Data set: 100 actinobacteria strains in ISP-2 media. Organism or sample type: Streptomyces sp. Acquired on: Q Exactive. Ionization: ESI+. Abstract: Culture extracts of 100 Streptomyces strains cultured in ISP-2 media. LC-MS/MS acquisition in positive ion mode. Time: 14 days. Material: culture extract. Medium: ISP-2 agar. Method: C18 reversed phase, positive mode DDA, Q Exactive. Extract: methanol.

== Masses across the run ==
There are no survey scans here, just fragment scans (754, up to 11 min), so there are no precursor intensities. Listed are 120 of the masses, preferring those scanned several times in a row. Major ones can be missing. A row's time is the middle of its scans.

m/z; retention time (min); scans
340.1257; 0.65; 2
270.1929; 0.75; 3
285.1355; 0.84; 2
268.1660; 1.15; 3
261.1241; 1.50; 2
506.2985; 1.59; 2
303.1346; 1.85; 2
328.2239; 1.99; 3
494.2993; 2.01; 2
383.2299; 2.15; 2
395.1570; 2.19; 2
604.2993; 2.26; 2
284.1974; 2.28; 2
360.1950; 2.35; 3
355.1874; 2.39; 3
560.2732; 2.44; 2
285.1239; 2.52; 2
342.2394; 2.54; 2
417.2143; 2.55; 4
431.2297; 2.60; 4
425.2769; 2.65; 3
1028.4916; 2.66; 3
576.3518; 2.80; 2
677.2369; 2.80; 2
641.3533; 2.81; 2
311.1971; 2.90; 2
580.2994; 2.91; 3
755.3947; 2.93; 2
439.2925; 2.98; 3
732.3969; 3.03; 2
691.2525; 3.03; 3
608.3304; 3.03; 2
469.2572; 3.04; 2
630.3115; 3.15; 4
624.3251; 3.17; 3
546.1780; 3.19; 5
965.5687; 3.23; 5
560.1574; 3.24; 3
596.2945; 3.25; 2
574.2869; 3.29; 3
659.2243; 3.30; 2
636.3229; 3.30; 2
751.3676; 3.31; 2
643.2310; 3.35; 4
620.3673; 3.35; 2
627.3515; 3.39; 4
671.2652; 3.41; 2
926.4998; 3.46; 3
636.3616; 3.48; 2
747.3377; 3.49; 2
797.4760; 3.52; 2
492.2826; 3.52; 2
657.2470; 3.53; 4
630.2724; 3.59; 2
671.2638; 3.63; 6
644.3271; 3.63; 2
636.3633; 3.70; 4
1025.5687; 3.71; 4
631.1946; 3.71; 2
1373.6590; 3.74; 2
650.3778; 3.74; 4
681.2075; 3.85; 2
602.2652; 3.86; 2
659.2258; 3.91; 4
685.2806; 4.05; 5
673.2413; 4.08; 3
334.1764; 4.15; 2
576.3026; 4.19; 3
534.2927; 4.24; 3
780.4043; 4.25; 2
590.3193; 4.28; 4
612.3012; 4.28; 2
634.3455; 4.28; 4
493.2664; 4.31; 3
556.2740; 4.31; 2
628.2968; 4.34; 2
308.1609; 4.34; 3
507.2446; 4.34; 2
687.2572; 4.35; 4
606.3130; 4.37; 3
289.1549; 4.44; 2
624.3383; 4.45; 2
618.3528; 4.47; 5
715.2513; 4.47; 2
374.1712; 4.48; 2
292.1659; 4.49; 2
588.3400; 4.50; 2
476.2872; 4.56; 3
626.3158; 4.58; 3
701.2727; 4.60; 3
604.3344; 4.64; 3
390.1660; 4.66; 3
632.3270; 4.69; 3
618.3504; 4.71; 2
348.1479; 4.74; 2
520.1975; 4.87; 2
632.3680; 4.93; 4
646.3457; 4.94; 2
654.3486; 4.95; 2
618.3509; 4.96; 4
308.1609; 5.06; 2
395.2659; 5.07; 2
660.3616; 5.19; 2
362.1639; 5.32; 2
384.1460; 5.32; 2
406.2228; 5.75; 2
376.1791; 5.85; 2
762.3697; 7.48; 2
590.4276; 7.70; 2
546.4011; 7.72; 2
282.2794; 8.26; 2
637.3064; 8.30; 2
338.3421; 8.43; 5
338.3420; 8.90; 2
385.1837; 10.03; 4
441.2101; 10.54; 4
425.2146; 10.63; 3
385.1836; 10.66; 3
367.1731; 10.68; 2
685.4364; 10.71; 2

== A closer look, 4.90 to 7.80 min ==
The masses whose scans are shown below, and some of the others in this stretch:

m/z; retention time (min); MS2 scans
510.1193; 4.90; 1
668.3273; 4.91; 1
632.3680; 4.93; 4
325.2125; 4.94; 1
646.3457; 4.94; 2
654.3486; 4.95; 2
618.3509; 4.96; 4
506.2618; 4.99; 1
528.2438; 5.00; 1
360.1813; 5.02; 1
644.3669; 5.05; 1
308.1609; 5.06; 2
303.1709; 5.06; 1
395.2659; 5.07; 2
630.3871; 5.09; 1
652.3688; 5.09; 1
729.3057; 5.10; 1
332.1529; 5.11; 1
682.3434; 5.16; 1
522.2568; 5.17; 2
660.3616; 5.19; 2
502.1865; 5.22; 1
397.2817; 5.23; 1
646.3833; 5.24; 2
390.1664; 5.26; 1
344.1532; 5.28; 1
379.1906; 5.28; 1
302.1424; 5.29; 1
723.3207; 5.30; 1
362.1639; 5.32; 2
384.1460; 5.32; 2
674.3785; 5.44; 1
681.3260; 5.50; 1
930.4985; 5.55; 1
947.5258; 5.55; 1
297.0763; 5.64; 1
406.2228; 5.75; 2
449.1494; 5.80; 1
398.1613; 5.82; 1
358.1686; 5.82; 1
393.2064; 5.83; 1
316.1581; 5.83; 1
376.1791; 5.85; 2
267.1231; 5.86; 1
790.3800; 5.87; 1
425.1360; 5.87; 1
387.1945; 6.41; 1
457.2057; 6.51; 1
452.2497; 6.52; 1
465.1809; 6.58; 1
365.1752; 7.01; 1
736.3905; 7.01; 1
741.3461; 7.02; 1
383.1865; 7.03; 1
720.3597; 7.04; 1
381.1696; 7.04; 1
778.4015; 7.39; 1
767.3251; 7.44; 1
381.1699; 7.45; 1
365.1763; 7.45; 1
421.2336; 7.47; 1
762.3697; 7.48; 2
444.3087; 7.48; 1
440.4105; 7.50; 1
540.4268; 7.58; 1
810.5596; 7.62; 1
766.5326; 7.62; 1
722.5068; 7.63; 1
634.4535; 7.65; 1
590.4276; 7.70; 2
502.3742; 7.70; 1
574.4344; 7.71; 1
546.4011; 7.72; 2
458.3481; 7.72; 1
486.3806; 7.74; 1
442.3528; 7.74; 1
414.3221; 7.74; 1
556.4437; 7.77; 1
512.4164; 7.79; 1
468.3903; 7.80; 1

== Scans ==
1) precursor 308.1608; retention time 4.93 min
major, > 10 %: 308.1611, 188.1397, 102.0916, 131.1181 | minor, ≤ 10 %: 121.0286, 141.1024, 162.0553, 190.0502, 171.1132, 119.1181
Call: Best ion formula, uncertain: C15H22N3O4+.
Peak formulas, by exact mass: 102.0916: C5H12NO+; 119.1181: C5H15N2O+; 121.0286: C7H5O2+; 131.1181: C6H15N2O+; 141.1024: C7H13N2O+; 162.0553: C9H8NO2+; 171.1132: C8H15N2O2+; 188.1397: C8H18N3O2+; 190.0502: C10H8NO3+; 308.1611: C15H22N3O4+ (precursor)

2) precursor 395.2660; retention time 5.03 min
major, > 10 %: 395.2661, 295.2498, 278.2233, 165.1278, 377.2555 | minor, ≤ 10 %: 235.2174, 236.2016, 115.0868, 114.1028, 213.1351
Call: Likely formula C20H34N4O4 ([M+H]+, ion C20H35N4O4+).
Peak formulas, by exact mass: 114.1028: C5H12N3+; 115.0868: C5H11N2O+; 165.1278: C11H17O+; 213.1351: C9H17N4O2+; 235.2174: C15H27N2+; 236.2016: C15H26NO+; 278.2233: C16H28N3O+; 295.2498: C16H31N4O+; 377.2555: C20H33N4O3+ (H2O lost); 395.2661: C20H35N4O4+ (precursor)

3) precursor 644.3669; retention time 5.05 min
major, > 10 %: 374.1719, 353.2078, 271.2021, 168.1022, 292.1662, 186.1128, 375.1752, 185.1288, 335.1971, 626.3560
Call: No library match. Formula: undetermined. Losses from the precursor: H2O to 626.3560.

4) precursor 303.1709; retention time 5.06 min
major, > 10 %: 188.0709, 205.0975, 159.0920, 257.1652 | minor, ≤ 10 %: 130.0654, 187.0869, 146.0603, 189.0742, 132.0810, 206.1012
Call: Likely formula C17H22N2O3 ([M+H]+, ion C17H23N2O3+). Class: Carboxylic acids and derivatives.
Peak formulas, by exact mass: 130.0654: C9H8N+; 146.0603: C9H8NO+; 159.0920: C10H11N2+; 187.0869: C11H11N2O+; 188.0709: C11H10NO2+; 205.0975: C11H13N2O2+ (C6H10O lost); 257.1652: C16H21N2O+ (CH2O2 lost)
Chance of each structure for C17H22N2O3 [M+H]+: 2-(hexanoylamino)-3-(1H-indol-3-yl)propanoic acid, CCCCCC(=O)NC(Cc1c[nH]c2ccccc12)C(=O)O (in silico) 9%; 3-(1H-indol-3-yl)-2-(3-methylpentanoylamino)propanoic acid, CCC(C)CC(=O)NC(Cc1c[nH]c2ccccc12)C(=O)O 8%; CC(C)C(C)C(=O)NC(Cc1c[nH]c2ccccc12)C(=O)O 7%; not listed 76%

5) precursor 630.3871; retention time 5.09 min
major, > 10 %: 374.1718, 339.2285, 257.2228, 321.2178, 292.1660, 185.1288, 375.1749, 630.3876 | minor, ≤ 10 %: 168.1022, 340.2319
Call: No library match. Formula: undetermined.

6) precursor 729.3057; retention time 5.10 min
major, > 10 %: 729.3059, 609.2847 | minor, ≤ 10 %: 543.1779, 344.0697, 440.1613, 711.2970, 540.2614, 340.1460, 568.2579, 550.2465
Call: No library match. Ranked ion formulas (unconfirmed): C33H49N2O16+ 0.24. Losses from the precursor: H2O to 711.2970.

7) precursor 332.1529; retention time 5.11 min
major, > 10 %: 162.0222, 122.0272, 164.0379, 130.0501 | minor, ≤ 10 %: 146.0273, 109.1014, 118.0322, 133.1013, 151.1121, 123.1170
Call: Likely formula C15H25NO5S ([M+H]+, ion C15H26NO5S+). Class: Carboxylic acids and derivatives.
Peak formulas, by exact mass: 109.1014: C8H13+; 118.0322: C4H8NOS+; 122.0272: C3H8NO2S+; 123.1170: C9H15+; 130.0501: C5H8NO3+; 133.1013: C10H13+; 146.0273: C5H8NO2S+; 151.1121: C10H15O+; 162.0222: C5H8NO3S+; 164.0379: C5H10NO3S+
Chance of each structure for C15H25NO5S [M+H]+: CCCCCC=CC(CC(=O)O)SCC(NC(C)=O)C(=O)O (in silico) 12%; not listed 88%

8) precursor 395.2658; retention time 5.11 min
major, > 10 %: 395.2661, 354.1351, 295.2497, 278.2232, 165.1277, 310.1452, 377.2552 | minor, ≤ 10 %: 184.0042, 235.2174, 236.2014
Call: Likely formula C20H34N4O4 ([M+H]+, ion C20H35N4O4+).
Peak formulas, by exact mass: 165.1277: C11H17O+; 235.2174: C15H27N2+; 236.2014: C15H26NO+; 278.2232: C16H28N3O+; 295.2497: C16H31N4O+; 377.2552: C20H33N4O3+ (H2O lost); 395.2661: C20H35N4O4+ (precursor)

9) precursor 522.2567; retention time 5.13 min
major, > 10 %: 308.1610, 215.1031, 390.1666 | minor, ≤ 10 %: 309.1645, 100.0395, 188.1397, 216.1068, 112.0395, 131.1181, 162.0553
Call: Likely formula C24H35N5O8 ([M+H]+, ion C24H36N5O8+). Class: Carboxylic acids and derivatives.
Peak formulas, by exact mass: 100.0395: C4H6NO2+; 188.1397: C8H18N3O2+; 215.1031: C9H15N2O4+; 308.1610: C15H22N3O4+; 390.1666: C19H24N3O6+

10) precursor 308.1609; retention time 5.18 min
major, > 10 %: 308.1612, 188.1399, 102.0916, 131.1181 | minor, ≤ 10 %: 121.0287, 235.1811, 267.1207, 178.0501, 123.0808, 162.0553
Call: Best ion formula, uncertain: C15H22N3O4+.
Peak formulas, by exact mass: 102.0916: C5H12NO+; 121.0287: C7H5O2+; 123.0808: C8H11O+; 131.1181: C6H15N2O+; 162.0553: C9H8NO2+; 178.0501: C9H8NO3+; 188.1399: C8H18N3O2+; 267.1207: C12H17N3O4+•; 308.1612: C15H22N3O4+ (precursor)

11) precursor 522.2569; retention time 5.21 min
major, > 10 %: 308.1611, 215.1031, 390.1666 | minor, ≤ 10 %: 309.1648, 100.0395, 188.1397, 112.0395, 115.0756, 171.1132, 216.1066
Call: Likely formula C24H35N5O8 ([M+H]+, ion C24H36N5O8+). Class: Carboxylic acids and derivatives.
Peak formulas, by exact mass: 100.0395: C4H6NO2+; 188.1397: C8H18N3O2+; 215.1031: C9H15N2O4+; 308.1611: C15H22N3O4+; 390.1666: C19H24N3O6+

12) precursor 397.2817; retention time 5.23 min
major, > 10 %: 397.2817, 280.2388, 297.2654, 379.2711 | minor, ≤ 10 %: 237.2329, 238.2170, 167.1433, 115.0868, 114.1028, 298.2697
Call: Likely formula C20H36N4O4 ([M+H]+, ion C20H37N4O4+).
Peak formulas, by exact mass: 114.1028: C5H12N3+; 115.0868: C5H11N2O+; 167.1433: C11H19O+; 237.2329: C15H29N2+; 238.2170: C15H28NO+; 280.2388: C16H30N3O+; 297.2654: C16H33N4O+; 379.2711: C20H35N4O3+ (H2O lost); 397.2817: C20H37N4O4+ (precursor)

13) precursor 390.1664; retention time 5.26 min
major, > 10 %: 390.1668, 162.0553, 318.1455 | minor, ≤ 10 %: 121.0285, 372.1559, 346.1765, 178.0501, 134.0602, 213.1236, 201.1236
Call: Best ion formula, uncertain: C19H24N3O6+.
Peak formulas, by exact mass: 121.0285: C7H5O2+; 134.0602: C8H8NO+; 162.0553: C9H8NO2+; 178.0501: C9H8NO3+; 201.1236: C9H17N2O3+; 213.1236: C10H17N2O3+; 318.1455: C16H20N3O4+ (C3H4O2 lost); 346.1765: C18H24N3O4+ (CO2 lost); 372.1559: C19H22N3O5+ (H2O lost); 390.1668: C19H24N3O6+ (precursor)

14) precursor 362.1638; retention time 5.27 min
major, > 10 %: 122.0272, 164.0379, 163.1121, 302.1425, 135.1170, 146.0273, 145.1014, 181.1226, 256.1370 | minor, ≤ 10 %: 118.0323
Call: Likely formula C16H27NO6S ([M+H]+, ion C16H28NO6S+). Class: Carboxylic acids and derivatives.
Peak formulas, by exact mass: 118.0323: C4H8NOS+; 122.0272: C3H8NO2S+; 135.1170: C10H15+; 145.1014: C11H13+; 146.0273: C5H8NO2S+; 163.1121: C11H15O+; 164.0379: C5H10NO3S+; 181.1226: C11H17O2+; 256.1370: C13H22NO2S+; 302.1425: C14H24NO4S+ (C2H4O2 lost)

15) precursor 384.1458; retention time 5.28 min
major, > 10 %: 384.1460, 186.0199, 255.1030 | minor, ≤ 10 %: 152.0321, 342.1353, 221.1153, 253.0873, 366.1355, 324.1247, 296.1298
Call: Appears at about the same time as scan 14, and together they fit one molecule, C16H27NO6S, as [M+H]+ there and [M+Na]+ here. The ion is then C16H27NNaO6S+.
Peak formulas, by exact mass: 152.0321: C5H7NNaO3+; 186.0199: C5H9NNaO3S+; 221.1153: C11H18NaO3+; 253.0873: C11H18NaO3S+; 255.1030: C11H20NaO3S+; 324.1247: C14H23NNaO4S+ (C2H4O2 lost); 342.1353: C14H25NNaO5S+ (C2H2O lost); 366.1355: C16H25NNaO5S+ (H2O lost); 384.1460: C16H27NNaO6S+ (precursor)

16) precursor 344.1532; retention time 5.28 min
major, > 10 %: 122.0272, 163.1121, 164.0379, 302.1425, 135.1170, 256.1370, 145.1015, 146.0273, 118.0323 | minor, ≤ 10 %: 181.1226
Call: Comes out with scan 14, and together they fit one molecule, C16H27NO6S, as [M+H]+ there and [M+H-H2O]+ here. That would make the ion C16H26NO5S+.
Peak formulas, by exact mass: 118.0323: C4H8NOS+; 122.0272: C3H8NO2S+; 135.1170: C10H15+; 145.1015: C11H13+; 146.0273: C5H8NO2S+; 163.1121: C11H15O+; 164.0379: C5H10NO3S+; 181.1226: C11H17O2+; 256.1370: C13H22NO2S+ (C3H4O3 lost); 302.1425: C14H24NO4S+ (C2H2O lost)

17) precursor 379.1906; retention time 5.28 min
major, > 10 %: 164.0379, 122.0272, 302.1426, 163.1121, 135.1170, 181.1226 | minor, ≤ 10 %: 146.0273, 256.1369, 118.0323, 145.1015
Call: Comes out with scan 14, and the two masses fit one molecule, C16H27NO6S, as [M+H]+ there and [M+NH4]+ here. That would make the ion C16H31N2O6S+.
Peak formulas, by exact mass: 118.0323: C4H8NOS+; 122.0272: C3H8NO2S+; 135.1170: C10H15+; 145.1015: C11H13+; 146.0273: C5H8NO2S+; 163.1121: C11H15O+; 164.0379: C5H10NO3S+; 181.1226: C11H17O2+; 256.1369: C13H22NO2S+; 302.1426: C14H24NO4S+ (C2H7NO2 lost)

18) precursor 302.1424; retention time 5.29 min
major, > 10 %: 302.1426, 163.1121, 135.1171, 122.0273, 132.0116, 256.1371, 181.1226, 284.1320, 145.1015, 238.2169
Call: Likely formula C14H23NO4S ([M+H]+, ion C14H24NO4S+).
Peak formulas, by exact mass: 122.0273: C3H8NO2S+; 132.0116: C4H6NO2S+; 135.1171: C10H15+; 145.1015: C11H13+; 163.1121: C11H15O+; 181.1226: C11H17O2+; 256.1371: C13H22NO2S+ (CH2O2 lost); 284.1320: C14H22NO3S+ (H2O lost); 302.1426: C14H24NO4S+ (precursor)

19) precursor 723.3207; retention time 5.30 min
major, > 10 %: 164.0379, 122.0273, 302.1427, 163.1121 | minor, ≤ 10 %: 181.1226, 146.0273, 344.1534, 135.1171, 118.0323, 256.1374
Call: Elutes with scan 14, and together they fit one molecule, C16H27NO6S, as [M+H]+ there and [2M+H]+ here. From this scan alone: Best ion formula, uncertain: C35H48N4NaO11+. This ion alone may not settle the call.

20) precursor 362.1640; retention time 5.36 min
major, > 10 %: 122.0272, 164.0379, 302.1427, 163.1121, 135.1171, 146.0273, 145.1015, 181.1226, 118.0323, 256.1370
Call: Likely formula C16H27NO6S ([M+H]+, ion C16H28NO6S+). Class: Carboxylic acids and derivatives.
Peak formulas, by exact mass: 118.0323: C4H8NOS+; 122.0272: C3H8NO2S+; 135.1171: C10H15+; 145.1015: C11H13+; 146.0273: C5H8NO2S+; 163.1121: C11H15O+; 164.0379: C5H10NO3S+; 181.1226: C11H17O2+; 256.1370: C13H22NO2S+; 302.1427: C14H24NO4S+ (C2H4O2 lost)

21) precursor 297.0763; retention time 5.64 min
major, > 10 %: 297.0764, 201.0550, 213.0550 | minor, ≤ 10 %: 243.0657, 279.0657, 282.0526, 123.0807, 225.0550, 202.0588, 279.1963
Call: Composition C17H13O5+; not identified further.
Peak formulas, by exact mass: 201.0550: C12H9O3+ (C5H4O2 lost); 213.0550: C13H9O3+ (C4H4O2 lost); 225.0550: C14H9O3+ (C3H4O2 lost); 243.0657: C14H11O4+ (C3H2O lost); 279.0657: C17H11O4+ (H2O lost); 282.0526: C16H10O5+•; 297.0764: C17H13O5+ (precursor)

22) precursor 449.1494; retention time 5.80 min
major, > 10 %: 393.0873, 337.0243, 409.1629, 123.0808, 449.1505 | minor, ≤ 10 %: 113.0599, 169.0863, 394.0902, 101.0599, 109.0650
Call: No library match. Formula: undetermined. Losses from the precursor: C4H8 to 393.0873. Low-mass fragments fit 123.0808 C8H11O+, 113.0599 C6H9O2+, 109.0650 C7H9O+, 101.0599 C5H9O2+.

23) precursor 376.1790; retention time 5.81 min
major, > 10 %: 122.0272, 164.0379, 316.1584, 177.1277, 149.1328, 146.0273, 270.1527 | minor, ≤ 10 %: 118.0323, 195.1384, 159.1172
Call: Likely formula C17H29NO6S ([M+H]+, ion C17H30NO6S+). Class: Carboxylic acids and derivatives.
Peak formulas, by exact mass: 118.0323: C4H8NOS+; 122.0272: C3H8NO2S+; 146.0273: C5H8NO2S+; 149.1328: C11H17+; 159.1172: C12H15+; 164.0379: C5H10NO3S+; 177.1277: C12H17O+; 195.1384: C12H19O2+; 270.1527: C14H24NO2S+; 316.1584: C15H26NO4S+ (C2H4O2 lost)
Chance of each structure for C17H29NO6S [M+H]+: CC(=O)NC(CSC1CC(=O)OC1CCCCCCC(C)O)C(=O)O (in silico) 12%; not listed 88%

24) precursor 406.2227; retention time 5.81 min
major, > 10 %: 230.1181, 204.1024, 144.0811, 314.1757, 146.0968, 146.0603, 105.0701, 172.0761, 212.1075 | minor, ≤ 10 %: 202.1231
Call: Likely formula C22H31NO6 ([M+H]+, ion C22H32NO6+).
Peak formulas, by exact mass: 105.0701: C8H9+; 144.0811: C10H10N+; 146.0603: C9H8NO+; 146.0968: C10H12N+; 172.0761: C11H10NO+; 202.1231: C13H16NO+; 204.1024: C12H14NO2+; 212.1075: C14H14NO+; 230.1181: C14H16NO2+; 314.1757: C19H24NO3+ (C3H8O3 lost)

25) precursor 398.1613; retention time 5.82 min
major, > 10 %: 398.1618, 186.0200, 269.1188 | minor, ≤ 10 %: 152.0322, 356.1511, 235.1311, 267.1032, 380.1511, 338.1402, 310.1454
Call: Elutes with scan 23, and the two masses fit one molecule, C17H29NO6S, as [M+H]+ there and [M+Na]+ here. That would make the ion C17H29NNaO6S+.
Peak formulas, by exact mass: 152.0322: C5H7NNaO3+; 186.0200: C5H9NNaO3S+; 235.1311: C12H20NaO3+; 267.1032: C12H20NaO3S+; 269.1188: C12H22NaO3S+; 338.1402: C15H25NNaO4S+ (C2H4O2 lost); 356.1511: C15H27NNaO5S+ (C2H2O lost); 380.1511: C17H27NNaO5S+ (H2O lost); 398.1618: C17H29NNaO6S+ (precursor)
Chance of each structure for C17H29NO6S [M+Na]+: CC(=O)NC(CSC1CC(=O)OC1CCCCCCC(C)O)C(=O)O (in silico) 7%; CC(=O)NC(CSC1CC(=O)OC(CCCCCC(C)O)C1)C(=O)O (in silico) 3%; not listed 90%

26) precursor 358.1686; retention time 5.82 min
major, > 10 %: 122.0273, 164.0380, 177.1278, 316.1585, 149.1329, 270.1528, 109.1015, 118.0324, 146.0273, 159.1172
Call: Elutes with scan 23, and the two masses fit one molecule, C17H29NO6S, as [M+H]+ there and [M+H-H2O]+ here. That would make the ion C17H28NO5S+.
Peak formulas, by exact mass: 109.1015: C8H13+; 118.0324: C4H8NOS+; 122.0273: C3H8NO2S+; 146.0273: C5H8NO2S+; 149.1329: C11H17+; 159.1172: C12H15+; 164.0380: C5H10NO3S+; 177.1278: C12H17O+; 270.1528: C14H24NO2S+ (C3H4O3 lost); 316.1585: C15H26NO4S+ (C2H2O lost)

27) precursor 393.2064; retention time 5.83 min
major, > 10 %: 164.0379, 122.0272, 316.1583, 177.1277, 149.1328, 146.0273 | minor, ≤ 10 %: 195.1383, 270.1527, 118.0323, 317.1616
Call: Appears at about the same time as scan 23, and the two masses fit one molecule, C17H29NO6S, as [M+H]+ there and [M+NH4]+ here. The ion is then C17H33N2O6S+.
Peak formulas, by exact mass: 118.0323: C4H8NOS+; 122.0272: C3H8NO2S+; 146.0273: C5H8NO2S+; 149.1328: C11H17+; 164.0379: C5H10NO3S+; 177.1277: C12H17O+; 195.1383: C12H19O2+; 270.1527: C14H24NO2S+; 316.1583: C15H26NO4S+ (C2H7NO2 lost)

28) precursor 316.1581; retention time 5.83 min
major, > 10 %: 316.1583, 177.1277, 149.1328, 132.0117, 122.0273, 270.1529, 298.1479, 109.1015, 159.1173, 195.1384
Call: Composition C15H26NO4S+; not identified further.
Peak formulas, by exact mass: 109.1015: C8H13+; 122.0273: C3H8NO2S+; 132.0117: C4H6NO2S+; 149.1328: C11H17+; 159.1173: C12H15+; 177.1277: C12H17O+; 195.1384: C12H19O2+; 270.1529: C14H24NO2S+ (CH2O2 lost); 298.1479: C15H24NO3S+ (H2O lost); 316.1583: C15H26NO4S+ (precursor)

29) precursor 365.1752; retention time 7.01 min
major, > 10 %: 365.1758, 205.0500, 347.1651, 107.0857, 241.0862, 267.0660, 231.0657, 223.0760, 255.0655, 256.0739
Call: Best ion formula, uncertain: C23H25O4+.
Peak formulas, by exact mass: 107.0857: C8H11+; 205.0500: C11H9O4+; 223.0760: C15H11O2+; 231.0657: C13H11O4+; 241.0862: C15H13O3+; 255.0655: C15H11O4+; 256.0739: C15H12O4+•; 267.0660: C16H11O4+ (C7H14 lost); 347.1651: C23H23O3+ (H2O lost); 365.1758: C23H25O4+ (precursor)

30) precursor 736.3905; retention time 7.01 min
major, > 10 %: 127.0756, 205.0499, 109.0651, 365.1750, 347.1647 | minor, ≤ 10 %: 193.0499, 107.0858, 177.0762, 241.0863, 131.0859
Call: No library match. Ranked ion formulas (unconfirmed): C38H58NO13+ 0.49. Low-mass fragments fit 131.0859 C10H11+, 127.0756 C7H11O2+, 109.0651 C7H9O+, 107.0858 C8H11+.

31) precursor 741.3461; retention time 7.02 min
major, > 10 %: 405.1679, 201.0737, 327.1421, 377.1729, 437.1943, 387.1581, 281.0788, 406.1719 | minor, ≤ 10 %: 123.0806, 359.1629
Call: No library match. Ranked ion formulas (unconfirmed): C38H54NaO13+ 0.11. Low-mass fragments fit 123.0806 C8H11O+.

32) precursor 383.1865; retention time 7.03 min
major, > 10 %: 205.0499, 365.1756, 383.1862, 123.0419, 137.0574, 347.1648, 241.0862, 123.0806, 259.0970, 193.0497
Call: Best ion formula, uncertain: C23H27O5+.
Peak formulas, by exact mass: 123.0806: C8H11O+; 193.0497: C10H9O4+; 205.0499: C11H9O4+; 241.0862: C15H13O3+; 259.0970: C15H15O4+; 347.1648: C23H23O3+ (2 H2O lost); 365.1756: C23H25O4+ (H2O lost); 383.1862: C23H27O5+ (precursor)

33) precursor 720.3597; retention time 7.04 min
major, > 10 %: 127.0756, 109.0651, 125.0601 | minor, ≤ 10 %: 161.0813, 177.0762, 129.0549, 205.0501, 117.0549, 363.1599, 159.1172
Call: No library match. Ranked ion formulas (unconfirmed): C37H54NO13+ 0.60. The first would be C37H50O13 as [M+NH4]+. Assuming C37H54NO13+: assigned product ions: 363.1599 C23H23O4+, 205.0501 C11H9O4+, 177.0762 C7H13O5+, 161.0813 C7H13O4+, 159.1172 C12H15+, 129.0549 C6H9O3+, 127.0756 C7H11O2+, 125.0601 C7H9O2+, 117.0549 C5H9O3+, 109.0651 C7H9O+.

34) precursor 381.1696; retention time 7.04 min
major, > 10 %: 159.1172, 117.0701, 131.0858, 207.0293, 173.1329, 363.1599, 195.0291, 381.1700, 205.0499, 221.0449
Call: Composition C23H25O5+; not identified further.
Peak formulas, by exact mass: 117.0701: C9H9+; 131.0858: C10H11+; 159.1172: C12H15+; 173.1329: C13H17+; 195.0291: C9H7O5+; 205.0499: C11H9O4+; 207.0293: C10H7O5+; 221.0449: C11H9O5+; 363.1599: C23H23O4+ (H2O lost); 381.1700: C23H25O5+ (precursor)

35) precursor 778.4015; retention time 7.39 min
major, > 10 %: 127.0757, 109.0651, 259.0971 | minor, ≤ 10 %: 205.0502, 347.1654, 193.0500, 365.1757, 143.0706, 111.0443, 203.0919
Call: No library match. Formula: undetermined. Low-mass fragments fit 143.0706 C7H11O3+, 127.0757 C7H11O2+, 111.0443 C6H7O2+, 109.0651 C7H9O+.

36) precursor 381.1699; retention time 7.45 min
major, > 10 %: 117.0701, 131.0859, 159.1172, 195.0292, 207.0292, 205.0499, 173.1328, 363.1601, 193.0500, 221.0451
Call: Composition C23H25O5+; not identified further.
Peak formulas, by exact mass: 117.0701: C9H9+; 131.0859: C10H11+; 159.1172: C12H15+; 173.1328: C13H17+; 193.0500: C10H9O4+; 195.0292: C9H7O5+; 205.0499: C11H9O4+; 207.0292: C10H7O5+; 221.0451: C11H9O5+; 363.1601: C23H23O4+ (H2O lost)

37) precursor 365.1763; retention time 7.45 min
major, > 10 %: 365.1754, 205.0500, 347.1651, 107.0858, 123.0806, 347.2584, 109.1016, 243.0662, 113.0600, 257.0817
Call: Best ion formula, uncertain: C23H25O4+.
Peak formulas, by exact mass: 107.0858: C8H11+; 109.1016: C8H13+; 113.0600: C6H9O2+; 123.0806: C8H11O+; 205.0500: C11H9O4+; 243.0662: C14H11O4+; 257.0817: C15H13O4+; 347.1651: C23H23O3+ (H2O lost); 365.1754: C23H25O4+ (precursor)

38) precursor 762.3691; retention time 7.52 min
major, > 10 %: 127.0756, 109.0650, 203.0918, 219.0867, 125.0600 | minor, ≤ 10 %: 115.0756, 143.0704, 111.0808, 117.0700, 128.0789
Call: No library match. Formula: undetermined. Low-mass fragments fit 127.0756 C7H11O2+, 125.0600 C7H9O2+, 109.0650 C7H9O+.

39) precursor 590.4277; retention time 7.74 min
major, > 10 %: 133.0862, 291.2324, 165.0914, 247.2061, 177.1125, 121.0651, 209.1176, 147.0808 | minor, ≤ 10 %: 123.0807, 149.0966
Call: Tentatively CCCCCCCCCc1ccc(OCCOCCOCCOCCOCCOCCOCCOCCO)cc1 or a related isomer (C31H56O9, [M+NH4]+).
Peak formulas, by exact mass: 121.0651: C8H9O+; 123.0807: C8H11O+; 147.0808: C10H11O+; 149.0966: C10H13O+; 165.0914: C10H13O2+; 209.1176: C12H17O3+; 247.2061: C17H27O+; 291.2324: C19H31O2+
Chance of each structure for C31H56O9 [M+NH4]+: CCCCCCCCCc1ccc(OCCOCCOCCOCCOCCOCCOCCOCCO)cc1 32%; CCCCCCC(C)(C)c1ccc(OCCOCCOCCOCCOCCOCCOCCOCCO)cc1 6%; CCC(C)CCC(CC)c1ccc(OCCOCCOCCOCCOCCOCCOCCOCCO)cc1 4%; CCCCC(CCCC)c1ccc(OCCOCCOCCOCCOCCOCCOCCOCCO)cc1 4%; CCCCCC(C)(CC)c1ccc(OCCOCCOCCOCCOCCOCCOCCOCCO)cc1 3%; not listed 51%

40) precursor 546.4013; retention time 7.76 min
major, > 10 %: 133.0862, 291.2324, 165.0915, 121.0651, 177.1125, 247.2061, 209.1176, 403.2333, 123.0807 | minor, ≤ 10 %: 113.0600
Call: Tentatively CCCCCCCCCc1ccc(OCCOCCOCCOCCOCCOCCOCCO)cc1 or a related isomer (C29H52O8, [M+NH4]+).
Peak formulas, by exact mass: 113.0600: C6H9O2+; 121.0651: C8H9O+; 123.0807: C8H11O+; 165.0915: C10H13O2+; 209.1176: C12H17O3+; 247.2061: C17H27O+; 291.2324: C19H31O2+; 403.2333: C20H35O8+
Chance of each structure for C29H52O8 [M+NH4]+: CCCCCCCCCc1ccc(OCCOCCOCCOCCOCCOCCOCCO)cc1 21%; CCCCCCC(C)(C)c1ccc(OCCOCCOCCOCCOCCOCCOCCO)cc1 17%; not listed 62%

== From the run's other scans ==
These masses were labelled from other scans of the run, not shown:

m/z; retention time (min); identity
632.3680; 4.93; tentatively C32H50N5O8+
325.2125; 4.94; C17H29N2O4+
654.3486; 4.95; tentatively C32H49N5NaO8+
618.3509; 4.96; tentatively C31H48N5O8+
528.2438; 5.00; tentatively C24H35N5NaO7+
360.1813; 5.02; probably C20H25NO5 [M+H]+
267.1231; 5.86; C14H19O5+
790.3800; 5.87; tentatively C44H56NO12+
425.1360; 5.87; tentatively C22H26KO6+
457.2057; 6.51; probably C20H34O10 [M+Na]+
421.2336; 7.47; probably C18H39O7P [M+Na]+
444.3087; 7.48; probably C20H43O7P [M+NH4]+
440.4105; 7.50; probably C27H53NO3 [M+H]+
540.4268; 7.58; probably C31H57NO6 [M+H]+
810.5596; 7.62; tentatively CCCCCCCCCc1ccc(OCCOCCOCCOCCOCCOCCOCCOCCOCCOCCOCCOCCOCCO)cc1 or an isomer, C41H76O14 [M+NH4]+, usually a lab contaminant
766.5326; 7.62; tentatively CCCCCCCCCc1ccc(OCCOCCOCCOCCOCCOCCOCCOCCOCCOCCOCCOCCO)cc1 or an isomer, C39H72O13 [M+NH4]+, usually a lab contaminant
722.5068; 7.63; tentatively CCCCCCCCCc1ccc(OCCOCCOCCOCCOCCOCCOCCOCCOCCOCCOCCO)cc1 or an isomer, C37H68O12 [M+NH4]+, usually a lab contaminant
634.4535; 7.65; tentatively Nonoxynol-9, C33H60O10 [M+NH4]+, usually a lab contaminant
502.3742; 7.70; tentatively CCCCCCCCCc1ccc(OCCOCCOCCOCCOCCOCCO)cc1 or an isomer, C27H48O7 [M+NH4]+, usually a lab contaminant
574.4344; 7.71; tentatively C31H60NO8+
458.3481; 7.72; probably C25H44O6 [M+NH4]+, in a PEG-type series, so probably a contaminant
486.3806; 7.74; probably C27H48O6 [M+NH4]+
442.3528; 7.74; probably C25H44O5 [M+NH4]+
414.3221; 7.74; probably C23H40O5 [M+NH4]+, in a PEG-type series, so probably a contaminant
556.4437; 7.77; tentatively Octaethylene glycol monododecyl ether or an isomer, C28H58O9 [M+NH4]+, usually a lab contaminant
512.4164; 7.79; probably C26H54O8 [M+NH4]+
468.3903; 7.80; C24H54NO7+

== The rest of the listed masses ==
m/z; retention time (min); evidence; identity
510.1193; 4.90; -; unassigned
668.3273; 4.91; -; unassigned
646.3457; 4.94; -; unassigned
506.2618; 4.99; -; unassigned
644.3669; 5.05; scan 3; unassigned
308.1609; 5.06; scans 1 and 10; tentatively C15H22N3O4+
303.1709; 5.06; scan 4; probably C17H22N2O3 [M+H]+
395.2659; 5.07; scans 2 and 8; probably C20H34N4O4 [M+H]+
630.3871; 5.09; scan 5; unassigned
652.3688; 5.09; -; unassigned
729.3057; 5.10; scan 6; unassigned
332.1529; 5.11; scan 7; probably C15H25NO5S [M+H]+
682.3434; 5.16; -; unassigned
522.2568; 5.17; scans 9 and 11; probably C24H35N5O8 [M+H]+
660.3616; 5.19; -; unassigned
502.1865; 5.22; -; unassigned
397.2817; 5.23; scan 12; probably C20H36N4O4 [M+H]+
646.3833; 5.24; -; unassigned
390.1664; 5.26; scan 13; tentatively C19H24N3O6+
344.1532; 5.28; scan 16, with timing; probably [M+H-H2O]+ of the molecule that gives 362.1639 (C16H27NO6S)
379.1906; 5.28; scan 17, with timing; probably [M+NH4]+ of the molecule that gives 362.1639 (C16H27NO6S)
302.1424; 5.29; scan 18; probably C14H23NO4S [M+H]+
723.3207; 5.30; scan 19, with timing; tentatively C35H48N4NaO11+, though it may just be [2M+H]+ of the molecule that gives 362.1639 (C16H27NO6S)
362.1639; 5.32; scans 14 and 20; probably C16H27NO6S [M+H]+
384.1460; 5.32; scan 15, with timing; probably [M+Na]+ of the molecule that gives 362.1639 (C16H27NO6S)
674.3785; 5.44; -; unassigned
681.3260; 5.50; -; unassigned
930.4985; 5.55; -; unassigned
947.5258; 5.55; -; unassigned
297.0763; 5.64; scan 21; C17H13O5+
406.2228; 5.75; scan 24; probably C22H31NO6 [M+H]+
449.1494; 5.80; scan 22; unassigned
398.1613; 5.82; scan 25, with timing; probably [M+Na]+ of the molecule that gives 376.1791 (C17H29NO6S)
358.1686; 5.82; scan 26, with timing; probably [M+H-H2O]+ of the molecule that gives 376.1791 (C17H29NO6S)
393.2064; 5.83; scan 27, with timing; probably [M+NH4]+ of the molecule that gives 376.1791 (C17H29NO6S)
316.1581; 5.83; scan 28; C15H26NO4S+
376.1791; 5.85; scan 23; probably C17H29NO6S [M+H]+
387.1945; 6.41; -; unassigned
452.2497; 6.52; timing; probably [M+NH4]+ of the molecule that gives 457.2057 (C20H34O10)
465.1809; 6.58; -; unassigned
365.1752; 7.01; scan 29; tentatively C23H25O4+
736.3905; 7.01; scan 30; unassigned
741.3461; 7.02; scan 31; unassigned
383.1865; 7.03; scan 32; tentatively C23H27O5+
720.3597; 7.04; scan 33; unassigned
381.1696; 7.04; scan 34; C23H25O5+
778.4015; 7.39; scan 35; unassigned
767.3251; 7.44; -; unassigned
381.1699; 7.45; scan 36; C23H25O5+
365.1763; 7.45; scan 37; tentatively C23H25O4+
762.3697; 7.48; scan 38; unassigned
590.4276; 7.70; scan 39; tentatively CCCCCCCCCc1ccc(OCCOCCOCCOCCOCCOCCOCCOCCO)cc1 or an isomer, C31H56O9 [M+NH4]+, usually a lab contaminant
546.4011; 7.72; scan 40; tentatively CCCCCCCCCc1ccc(OCCOCCOCCOCCOCCOCCOCCO)cc1 or an isomer, C29H52O8 [M+NH4]+, usually a lab contaminant

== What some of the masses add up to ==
- At 5.32 min, 4 masses probably come from one molecule, C16H27NO6S: 362.1639 [M+H]+, 384.1460 [M+Na]+, 379.1906 [M+NH4]+ and 344.1532 [M+H-H2O]+.
- At 5.85 min, 4 masses probably come from one molecule, C17H29NO6S: 376.1791 [M+H]+, 398.1613 [M+Na]+, 393.2064 [M+NH4]+ and 358.1686 [M+H-H2O]+.
- At 6.51 min, 2 masses probably come from one molecule, C20H34O10: 457.2057 [M+Na]+ and 452.2497 [M+NH4]+.